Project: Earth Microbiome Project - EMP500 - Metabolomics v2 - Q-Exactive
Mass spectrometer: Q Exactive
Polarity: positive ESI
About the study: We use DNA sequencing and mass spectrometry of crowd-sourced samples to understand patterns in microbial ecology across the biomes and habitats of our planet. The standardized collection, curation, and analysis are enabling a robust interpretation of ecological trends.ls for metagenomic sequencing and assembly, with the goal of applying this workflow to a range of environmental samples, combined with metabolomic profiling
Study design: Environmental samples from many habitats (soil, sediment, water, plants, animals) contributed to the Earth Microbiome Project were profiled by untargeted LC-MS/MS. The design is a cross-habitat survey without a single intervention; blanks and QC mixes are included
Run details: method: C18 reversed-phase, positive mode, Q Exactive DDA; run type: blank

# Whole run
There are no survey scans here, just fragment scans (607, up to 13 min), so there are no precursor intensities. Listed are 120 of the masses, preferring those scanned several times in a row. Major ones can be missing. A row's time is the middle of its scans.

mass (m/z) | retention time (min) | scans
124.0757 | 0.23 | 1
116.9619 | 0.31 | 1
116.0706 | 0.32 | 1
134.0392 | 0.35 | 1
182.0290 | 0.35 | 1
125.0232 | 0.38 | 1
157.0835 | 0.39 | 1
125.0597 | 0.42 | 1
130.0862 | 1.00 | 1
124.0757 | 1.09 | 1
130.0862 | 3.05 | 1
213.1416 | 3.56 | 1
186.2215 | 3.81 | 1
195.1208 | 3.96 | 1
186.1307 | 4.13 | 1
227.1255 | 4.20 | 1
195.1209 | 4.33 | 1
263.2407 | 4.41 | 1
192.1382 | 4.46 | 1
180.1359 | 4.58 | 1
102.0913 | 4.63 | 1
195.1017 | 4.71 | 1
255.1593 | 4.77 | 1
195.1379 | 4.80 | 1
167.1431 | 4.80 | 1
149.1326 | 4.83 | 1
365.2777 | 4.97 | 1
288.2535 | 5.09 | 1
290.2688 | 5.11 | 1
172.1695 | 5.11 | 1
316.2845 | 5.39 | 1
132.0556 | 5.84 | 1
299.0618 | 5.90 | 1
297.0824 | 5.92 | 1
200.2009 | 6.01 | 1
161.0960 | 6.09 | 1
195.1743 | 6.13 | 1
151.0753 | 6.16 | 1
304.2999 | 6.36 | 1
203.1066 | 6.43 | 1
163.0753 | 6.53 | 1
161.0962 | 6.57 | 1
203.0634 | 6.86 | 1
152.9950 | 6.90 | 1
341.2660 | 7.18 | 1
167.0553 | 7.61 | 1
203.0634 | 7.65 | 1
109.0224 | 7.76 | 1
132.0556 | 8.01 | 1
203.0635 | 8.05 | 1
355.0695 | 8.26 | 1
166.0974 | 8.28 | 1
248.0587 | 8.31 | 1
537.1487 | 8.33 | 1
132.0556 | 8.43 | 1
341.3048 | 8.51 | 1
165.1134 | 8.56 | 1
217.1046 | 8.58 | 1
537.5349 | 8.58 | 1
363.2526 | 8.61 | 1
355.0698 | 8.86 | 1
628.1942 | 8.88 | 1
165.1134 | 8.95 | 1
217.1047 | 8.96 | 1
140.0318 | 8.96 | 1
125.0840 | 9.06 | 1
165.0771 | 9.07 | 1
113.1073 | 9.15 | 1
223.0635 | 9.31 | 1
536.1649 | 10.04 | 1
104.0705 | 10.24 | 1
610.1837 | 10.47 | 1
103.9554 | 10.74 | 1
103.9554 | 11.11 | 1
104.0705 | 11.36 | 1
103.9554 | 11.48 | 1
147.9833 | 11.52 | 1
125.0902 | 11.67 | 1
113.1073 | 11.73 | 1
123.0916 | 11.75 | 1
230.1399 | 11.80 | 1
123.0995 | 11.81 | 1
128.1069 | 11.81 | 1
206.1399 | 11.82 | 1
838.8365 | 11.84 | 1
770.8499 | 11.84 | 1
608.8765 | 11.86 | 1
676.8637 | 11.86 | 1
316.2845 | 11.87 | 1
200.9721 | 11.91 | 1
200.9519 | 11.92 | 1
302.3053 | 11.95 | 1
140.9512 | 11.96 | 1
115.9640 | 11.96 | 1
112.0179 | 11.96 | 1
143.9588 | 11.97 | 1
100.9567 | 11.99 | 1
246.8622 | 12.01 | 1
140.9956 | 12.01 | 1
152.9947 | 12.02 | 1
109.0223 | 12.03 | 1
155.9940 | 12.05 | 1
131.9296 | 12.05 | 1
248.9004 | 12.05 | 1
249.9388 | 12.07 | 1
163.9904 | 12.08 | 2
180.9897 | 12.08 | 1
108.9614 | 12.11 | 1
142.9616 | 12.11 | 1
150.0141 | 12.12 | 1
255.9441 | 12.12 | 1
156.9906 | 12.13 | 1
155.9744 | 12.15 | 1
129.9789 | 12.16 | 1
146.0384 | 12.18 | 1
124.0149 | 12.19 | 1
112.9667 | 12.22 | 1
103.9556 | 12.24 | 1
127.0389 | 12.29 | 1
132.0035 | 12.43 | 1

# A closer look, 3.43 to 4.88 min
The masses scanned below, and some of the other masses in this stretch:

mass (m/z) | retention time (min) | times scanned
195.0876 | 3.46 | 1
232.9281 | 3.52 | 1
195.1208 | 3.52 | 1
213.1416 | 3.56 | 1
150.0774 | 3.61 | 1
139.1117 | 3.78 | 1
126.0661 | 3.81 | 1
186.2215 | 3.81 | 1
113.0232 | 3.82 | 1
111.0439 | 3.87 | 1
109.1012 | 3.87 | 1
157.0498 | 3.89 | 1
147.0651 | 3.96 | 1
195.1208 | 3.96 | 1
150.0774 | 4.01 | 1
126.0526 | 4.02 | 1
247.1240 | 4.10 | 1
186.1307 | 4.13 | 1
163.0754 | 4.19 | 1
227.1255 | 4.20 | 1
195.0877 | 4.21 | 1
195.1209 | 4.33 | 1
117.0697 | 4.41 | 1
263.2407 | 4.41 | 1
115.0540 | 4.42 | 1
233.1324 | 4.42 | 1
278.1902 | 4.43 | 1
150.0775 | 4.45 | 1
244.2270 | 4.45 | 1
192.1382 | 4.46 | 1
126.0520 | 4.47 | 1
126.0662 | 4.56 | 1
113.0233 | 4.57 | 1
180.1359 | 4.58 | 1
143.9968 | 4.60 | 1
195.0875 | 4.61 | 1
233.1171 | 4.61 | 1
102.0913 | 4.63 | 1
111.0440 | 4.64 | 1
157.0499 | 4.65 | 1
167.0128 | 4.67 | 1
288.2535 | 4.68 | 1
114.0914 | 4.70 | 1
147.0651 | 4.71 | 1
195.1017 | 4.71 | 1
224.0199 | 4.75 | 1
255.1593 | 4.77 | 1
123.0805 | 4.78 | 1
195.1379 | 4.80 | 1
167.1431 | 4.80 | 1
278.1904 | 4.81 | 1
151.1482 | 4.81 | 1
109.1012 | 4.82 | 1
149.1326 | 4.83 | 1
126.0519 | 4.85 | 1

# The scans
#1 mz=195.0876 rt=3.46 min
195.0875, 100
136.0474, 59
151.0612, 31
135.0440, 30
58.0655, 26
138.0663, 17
Tentative composition C8H11N4O2+.

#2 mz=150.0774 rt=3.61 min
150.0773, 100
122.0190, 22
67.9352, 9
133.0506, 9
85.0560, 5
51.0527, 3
C6H8N5+; most likely C6H7N5 as [M+H]+. No structure assigned.

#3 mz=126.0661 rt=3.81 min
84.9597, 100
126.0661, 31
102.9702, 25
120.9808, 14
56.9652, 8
Tentative composition C5H8N3O+. This spectrum alone may not be enough to confirm it. Some main peaks are unassigned, so the spectrum may be mixed.

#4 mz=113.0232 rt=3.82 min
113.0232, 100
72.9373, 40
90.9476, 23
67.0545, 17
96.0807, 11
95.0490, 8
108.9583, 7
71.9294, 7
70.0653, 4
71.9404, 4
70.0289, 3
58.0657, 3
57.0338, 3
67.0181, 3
Tentative composition C5H5O3+.

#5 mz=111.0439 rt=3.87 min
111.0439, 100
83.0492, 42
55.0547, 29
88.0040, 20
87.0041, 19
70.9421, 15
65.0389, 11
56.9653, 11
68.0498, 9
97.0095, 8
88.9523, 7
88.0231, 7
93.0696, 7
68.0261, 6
Ion formula C6H7O2+; adduct and structure open.

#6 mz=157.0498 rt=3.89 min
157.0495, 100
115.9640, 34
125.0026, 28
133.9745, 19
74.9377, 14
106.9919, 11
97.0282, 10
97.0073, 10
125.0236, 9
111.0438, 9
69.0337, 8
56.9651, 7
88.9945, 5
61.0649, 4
Tentative composition C7H9O4+. Some main peaks are unassigned, so the spectrum may be mixed.

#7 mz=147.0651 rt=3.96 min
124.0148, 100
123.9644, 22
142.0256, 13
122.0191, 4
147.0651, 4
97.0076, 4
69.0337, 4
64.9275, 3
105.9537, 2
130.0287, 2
Ion formula C6H11O4+; adduct and structure open. Some main peaks are unassigned, so the spectrum may be mixed.

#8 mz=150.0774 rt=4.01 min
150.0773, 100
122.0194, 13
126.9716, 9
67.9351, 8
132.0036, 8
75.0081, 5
Tentative composition C6H8N5+.

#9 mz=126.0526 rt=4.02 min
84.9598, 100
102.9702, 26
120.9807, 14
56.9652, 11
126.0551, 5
Likely inorganic or metal-containing ion.

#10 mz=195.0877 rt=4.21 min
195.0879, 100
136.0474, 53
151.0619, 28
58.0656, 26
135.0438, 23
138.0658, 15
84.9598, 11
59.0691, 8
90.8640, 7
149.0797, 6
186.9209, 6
Tentative composition C8H11N4O2+.

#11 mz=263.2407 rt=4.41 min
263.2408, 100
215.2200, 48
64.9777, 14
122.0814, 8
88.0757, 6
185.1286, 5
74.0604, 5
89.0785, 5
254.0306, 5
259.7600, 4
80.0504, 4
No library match. No confident formula.

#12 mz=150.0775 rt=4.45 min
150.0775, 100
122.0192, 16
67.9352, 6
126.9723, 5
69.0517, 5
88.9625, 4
Tentative composition C6H8N5+.

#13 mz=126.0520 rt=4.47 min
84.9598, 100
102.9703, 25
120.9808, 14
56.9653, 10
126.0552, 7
Likely inorganic or metal-containing ion.

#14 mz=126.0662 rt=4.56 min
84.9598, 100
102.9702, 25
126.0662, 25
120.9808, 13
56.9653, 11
Tentative composition C5H8N3O+. This spectrum alone may not be enough to confirm it. Some main peaks are unassigned, so the spectrum may be mixed.

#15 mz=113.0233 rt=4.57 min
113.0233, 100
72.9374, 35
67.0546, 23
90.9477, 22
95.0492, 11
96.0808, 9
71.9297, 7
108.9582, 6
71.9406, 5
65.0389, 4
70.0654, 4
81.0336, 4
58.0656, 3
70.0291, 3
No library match. No confident formula. Low-mass fragments fit 81.0336 C5H5O+, 65.0389 C5H5+.

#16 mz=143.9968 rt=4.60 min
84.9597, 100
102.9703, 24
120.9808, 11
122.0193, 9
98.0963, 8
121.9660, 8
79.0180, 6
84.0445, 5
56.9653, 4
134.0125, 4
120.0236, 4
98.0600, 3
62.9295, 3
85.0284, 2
Likely inorganic or metal-containing ion.

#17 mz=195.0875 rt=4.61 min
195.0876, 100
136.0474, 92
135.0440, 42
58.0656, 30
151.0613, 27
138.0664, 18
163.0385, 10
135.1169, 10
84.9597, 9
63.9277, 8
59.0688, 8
Tentative composition C8H11N4O2+.

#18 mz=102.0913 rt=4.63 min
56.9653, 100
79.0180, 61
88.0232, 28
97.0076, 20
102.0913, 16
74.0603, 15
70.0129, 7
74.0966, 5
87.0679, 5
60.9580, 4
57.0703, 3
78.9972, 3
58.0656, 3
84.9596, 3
Tentative composition C5H12NO+. Possibly formed in the source. Some main peaks are unassigned, so the spectrum may be mixed.

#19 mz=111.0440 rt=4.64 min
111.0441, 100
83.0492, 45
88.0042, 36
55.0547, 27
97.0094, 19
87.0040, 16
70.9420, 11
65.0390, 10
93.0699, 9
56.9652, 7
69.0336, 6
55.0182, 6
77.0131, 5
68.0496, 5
C6H7O2+; most likely C6H6O2 as [M+H]+. No structure assigned.

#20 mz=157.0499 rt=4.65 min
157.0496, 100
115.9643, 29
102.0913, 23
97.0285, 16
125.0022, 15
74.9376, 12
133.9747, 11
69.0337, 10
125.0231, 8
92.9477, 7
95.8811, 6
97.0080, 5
Tentative composition C7H9O4+.

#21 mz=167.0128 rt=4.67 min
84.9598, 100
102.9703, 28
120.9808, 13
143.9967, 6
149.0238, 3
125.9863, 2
Likely inorganic or metal-containing ion.

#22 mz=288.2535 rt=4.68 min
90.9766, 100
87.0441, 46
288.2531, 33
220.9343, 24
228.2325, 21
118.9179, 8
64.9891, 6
Tentative composition C16H34NO3+. Some main peaks are unassigned, so the spectrum may be mixed.

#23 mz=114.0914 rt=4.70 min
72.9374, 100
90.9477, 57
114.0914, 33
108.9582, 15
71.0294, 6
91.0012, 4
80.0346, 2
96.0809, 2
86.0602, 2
Tentative composition C6H12NO+. Some main peaks are unassigned, so the spectrum may be mixed.

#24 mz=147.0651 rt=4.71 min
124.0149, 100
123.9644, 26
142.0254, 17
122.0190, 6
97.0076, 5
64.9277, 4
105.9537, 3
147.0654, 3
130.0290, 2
Ion formula C6H11O4+; adduct and structure open. Some main peaks are unassigned, so the spectrum may be mixed.

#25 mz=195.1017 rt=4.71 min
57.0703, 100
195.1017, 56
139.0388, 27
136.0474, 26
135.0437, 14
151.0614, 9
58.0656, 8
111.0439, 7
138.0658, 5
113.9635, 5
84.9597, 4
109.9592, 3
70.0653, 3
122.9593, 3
Tentative composition C11H15O3+.
Peaks:
  57.0703: C4H9+
  111.0439: C6H7O2+ (loss of C5H8O)
  135.0437: C8H7O2+ (loss of C3H8O)
  139.0388: C7H7O3+ (loss of C4H8)
  195.1017: C11H15O3+ (precursor)

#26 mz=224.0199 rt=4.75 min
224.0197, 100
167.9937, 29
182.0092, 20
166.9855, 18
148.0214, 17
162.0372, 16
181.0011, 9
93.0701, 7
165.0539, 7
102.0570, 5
Likely 1-(1,3-benzothiazol-2-ylsulfanyl)propan-2-one, CC(=O)CSc1nc2ccccc2s1 (C10H9NOS2, [M+H]+).
Peaks:
  93.0701: C7H9+
  148.0214: C8H6NS+ (loss of C2H4OS)
  162.0372: C9H8NS+ (loss of CH2OS)
  166.9855: C7H5NS2+•
  167.9937: C7H6NS2+ (loss of C3H4O)
  181.0011: C8H7NS2+•
  182.0092: C8H8NS2+ (loss of C2H2O)
  224.0197: C10H10NOS2+ (precursor)
Chance of each structure for C10H9NOS2 [M+H]+:
  1-(1,3-benzothiazol-2-ylsulfanyl)propan-2-one, CC(=O)CSc1nc2ccccc2s1 (74%)
  none of these (26%)

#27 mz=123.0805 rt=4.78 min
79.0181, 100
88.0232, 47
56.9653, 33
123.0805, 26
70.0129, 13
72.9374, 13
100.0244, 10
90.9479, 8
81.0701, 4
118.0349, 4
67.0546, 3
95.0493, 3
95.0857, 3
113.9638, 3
C8H11O+; most likely C8H10O as [M+H]+. No structure assigned.

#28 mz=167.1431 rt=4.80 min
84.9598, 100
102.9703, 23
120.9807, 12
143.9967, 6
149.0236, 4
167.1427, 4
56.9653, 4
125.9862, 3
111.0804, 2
Ion formula C11H19O+; adduct and structure open. A better scan would help confirm this. Some main peaks are unassigned, so the spectrum may be mixed.

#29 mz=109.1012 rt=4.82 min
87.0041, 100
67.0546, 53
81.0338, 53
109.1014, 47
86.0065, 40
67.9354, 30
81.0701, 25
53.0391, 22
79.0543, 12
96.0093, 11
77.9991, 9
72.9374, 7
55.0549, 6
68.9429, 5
Ion formula C8H13+; adduct and structure open.

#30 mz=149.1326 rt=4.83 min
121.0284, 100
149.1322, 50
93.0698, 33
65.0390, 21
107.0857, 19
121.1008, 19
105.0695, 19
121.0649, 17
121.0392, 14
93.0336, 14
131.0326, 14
Ion formula C11H17+; adduct and structure open.

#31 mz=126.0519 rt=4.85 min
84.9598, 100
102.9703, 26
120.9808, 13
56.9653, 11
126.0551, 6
Likely inorganic or metal-containing ion.

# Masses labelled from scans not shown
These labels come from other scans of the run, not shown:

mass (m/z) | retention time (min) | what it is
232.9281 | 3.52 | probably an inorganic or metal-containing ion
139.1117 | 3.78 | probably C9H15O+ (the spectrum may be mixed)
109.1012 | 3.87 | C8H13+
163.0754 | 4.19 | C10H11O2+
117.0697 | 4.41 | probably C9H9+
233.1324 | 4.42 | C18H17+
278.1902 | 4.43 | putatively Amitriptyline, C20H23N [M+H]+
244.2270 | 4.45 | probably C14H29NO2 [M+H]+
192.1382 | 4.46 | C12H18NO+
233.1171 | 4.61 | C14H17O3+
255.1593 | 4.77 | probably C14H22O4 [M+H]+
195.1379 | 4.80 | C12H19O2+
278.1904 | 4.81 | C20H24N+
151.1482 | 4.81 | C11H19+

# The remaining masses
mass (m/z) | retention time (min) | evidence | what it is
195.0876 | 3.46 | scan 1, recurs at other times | tentatively C8H11N4O2+ (perhaps background, or a peak's tail)
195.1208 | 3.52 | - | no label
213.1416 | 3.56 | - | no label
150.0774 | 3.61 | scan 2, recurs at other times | probably C6H7N5 [M+H]+ (perhaps background, or a peak's tail)
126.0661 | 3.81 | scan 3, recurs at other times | tentatively C5H8N3O+ (the spectrum may be mixed) (perhaps background, or a peak's tail)
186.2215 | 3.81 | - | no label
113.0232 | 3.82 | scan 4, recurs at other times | tentatively C5H5O3+ (perhaps background, or a peak's tail)
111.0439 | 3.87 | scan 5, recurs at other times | probably C6H7O2+ (perhaps background, or a peak's tail)
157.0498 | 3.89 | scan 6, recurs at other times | tentatively C7H9O4+ (the spectrum may be mixed) (perhaps background, or a peak's tail)
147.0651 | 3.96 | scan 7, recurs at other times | probably C6H11O4+ (the spectrum may be mixed) (perhaps background, or a peak's tail)
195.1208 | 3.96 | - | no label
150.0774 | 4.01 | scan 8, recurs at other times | tentatively C6H8N5+ (perhaps background, or a peak's tail)
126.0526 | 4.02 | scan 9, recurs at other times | probably an inorganic or metal-containing ion (perhaps background, or a peak's tail)
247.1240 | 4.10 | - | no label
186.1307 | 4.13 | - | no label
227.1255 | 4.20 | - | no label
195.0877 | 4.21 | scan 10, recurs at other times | tentatively C8H11N4O2+ (perhaps background, or a peak's tail)
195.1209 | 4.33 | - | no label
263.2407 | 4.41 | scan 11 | no label
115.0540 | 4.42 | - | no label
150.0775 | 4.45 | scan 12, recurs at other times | tentatively C6H8N5+ (perhaps background, or a peak's tail)
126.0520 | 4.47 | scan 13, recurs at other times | probably an inorganic or metal-containing ion (perhaps background, or a peak's tail)
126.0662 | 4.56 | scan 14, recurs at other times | tentatively C5H8N3O+ (the spectrum may be mixed) (perhaps background, or a peak's tail)
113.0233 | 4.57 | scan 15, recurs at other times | no label (perhaps background, or a peak's tail)
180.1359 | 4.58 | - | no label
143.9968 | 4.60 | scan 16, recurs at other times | probably an inorganic or metal-containing ion (perhaps background, or a peak's tail)
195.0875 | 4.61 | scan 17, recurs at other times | tentatively C8H11N4O2+ (perhaps background, or a peak's tail)
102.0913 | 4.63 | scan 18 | tentatively C5H12NO+ (the spectrum may be mixed)
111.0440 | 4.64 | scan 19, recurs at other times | probably C6H6O2 [M+H]+ (perhaps background, or a peak's tail)
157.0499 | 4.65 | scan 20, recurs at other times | tentatively C7H9O4+ (perhaps background, or a peak's tail)
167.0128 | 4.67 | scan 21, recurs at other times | probably an inorganic or metal-containing ion (perhaps background, or a peak's tail)
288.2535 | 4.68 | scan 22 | tentatively C16H34NO3+ (the spectrum may be mixed)
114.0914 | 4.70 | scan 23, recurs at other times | tentatively C6H12NO+ (the spectrum may be mixed) (perhaps background, or a peak's tail)
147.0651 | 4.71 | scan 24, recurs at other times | probably C6H11O4+ (the spectrum may be mixed) (perhaps background, or a peak's tail)
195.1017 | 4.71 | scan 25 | tentatively C11H15O3+
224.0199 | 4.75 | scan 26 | likely 1-(1,3-benzothiazol-2-ylsulfanyl)propan-2-one, C10H9NOS2 [M+H]+, usually a lab contaminant
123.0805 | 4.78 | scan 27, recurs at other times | probably C8H10O [M+H]+ (perhaps background, or a peak's tail)
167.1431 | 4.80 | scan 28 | probably C11H19O+ (the spectrum may be mixed)
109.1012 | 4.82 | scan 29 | probably C8H13+
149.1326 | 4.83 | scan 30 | probably C11H17+
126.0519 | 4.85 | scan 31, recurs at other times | probably an inorganic or metal-containing ion (perhaps background, or a peak's tail)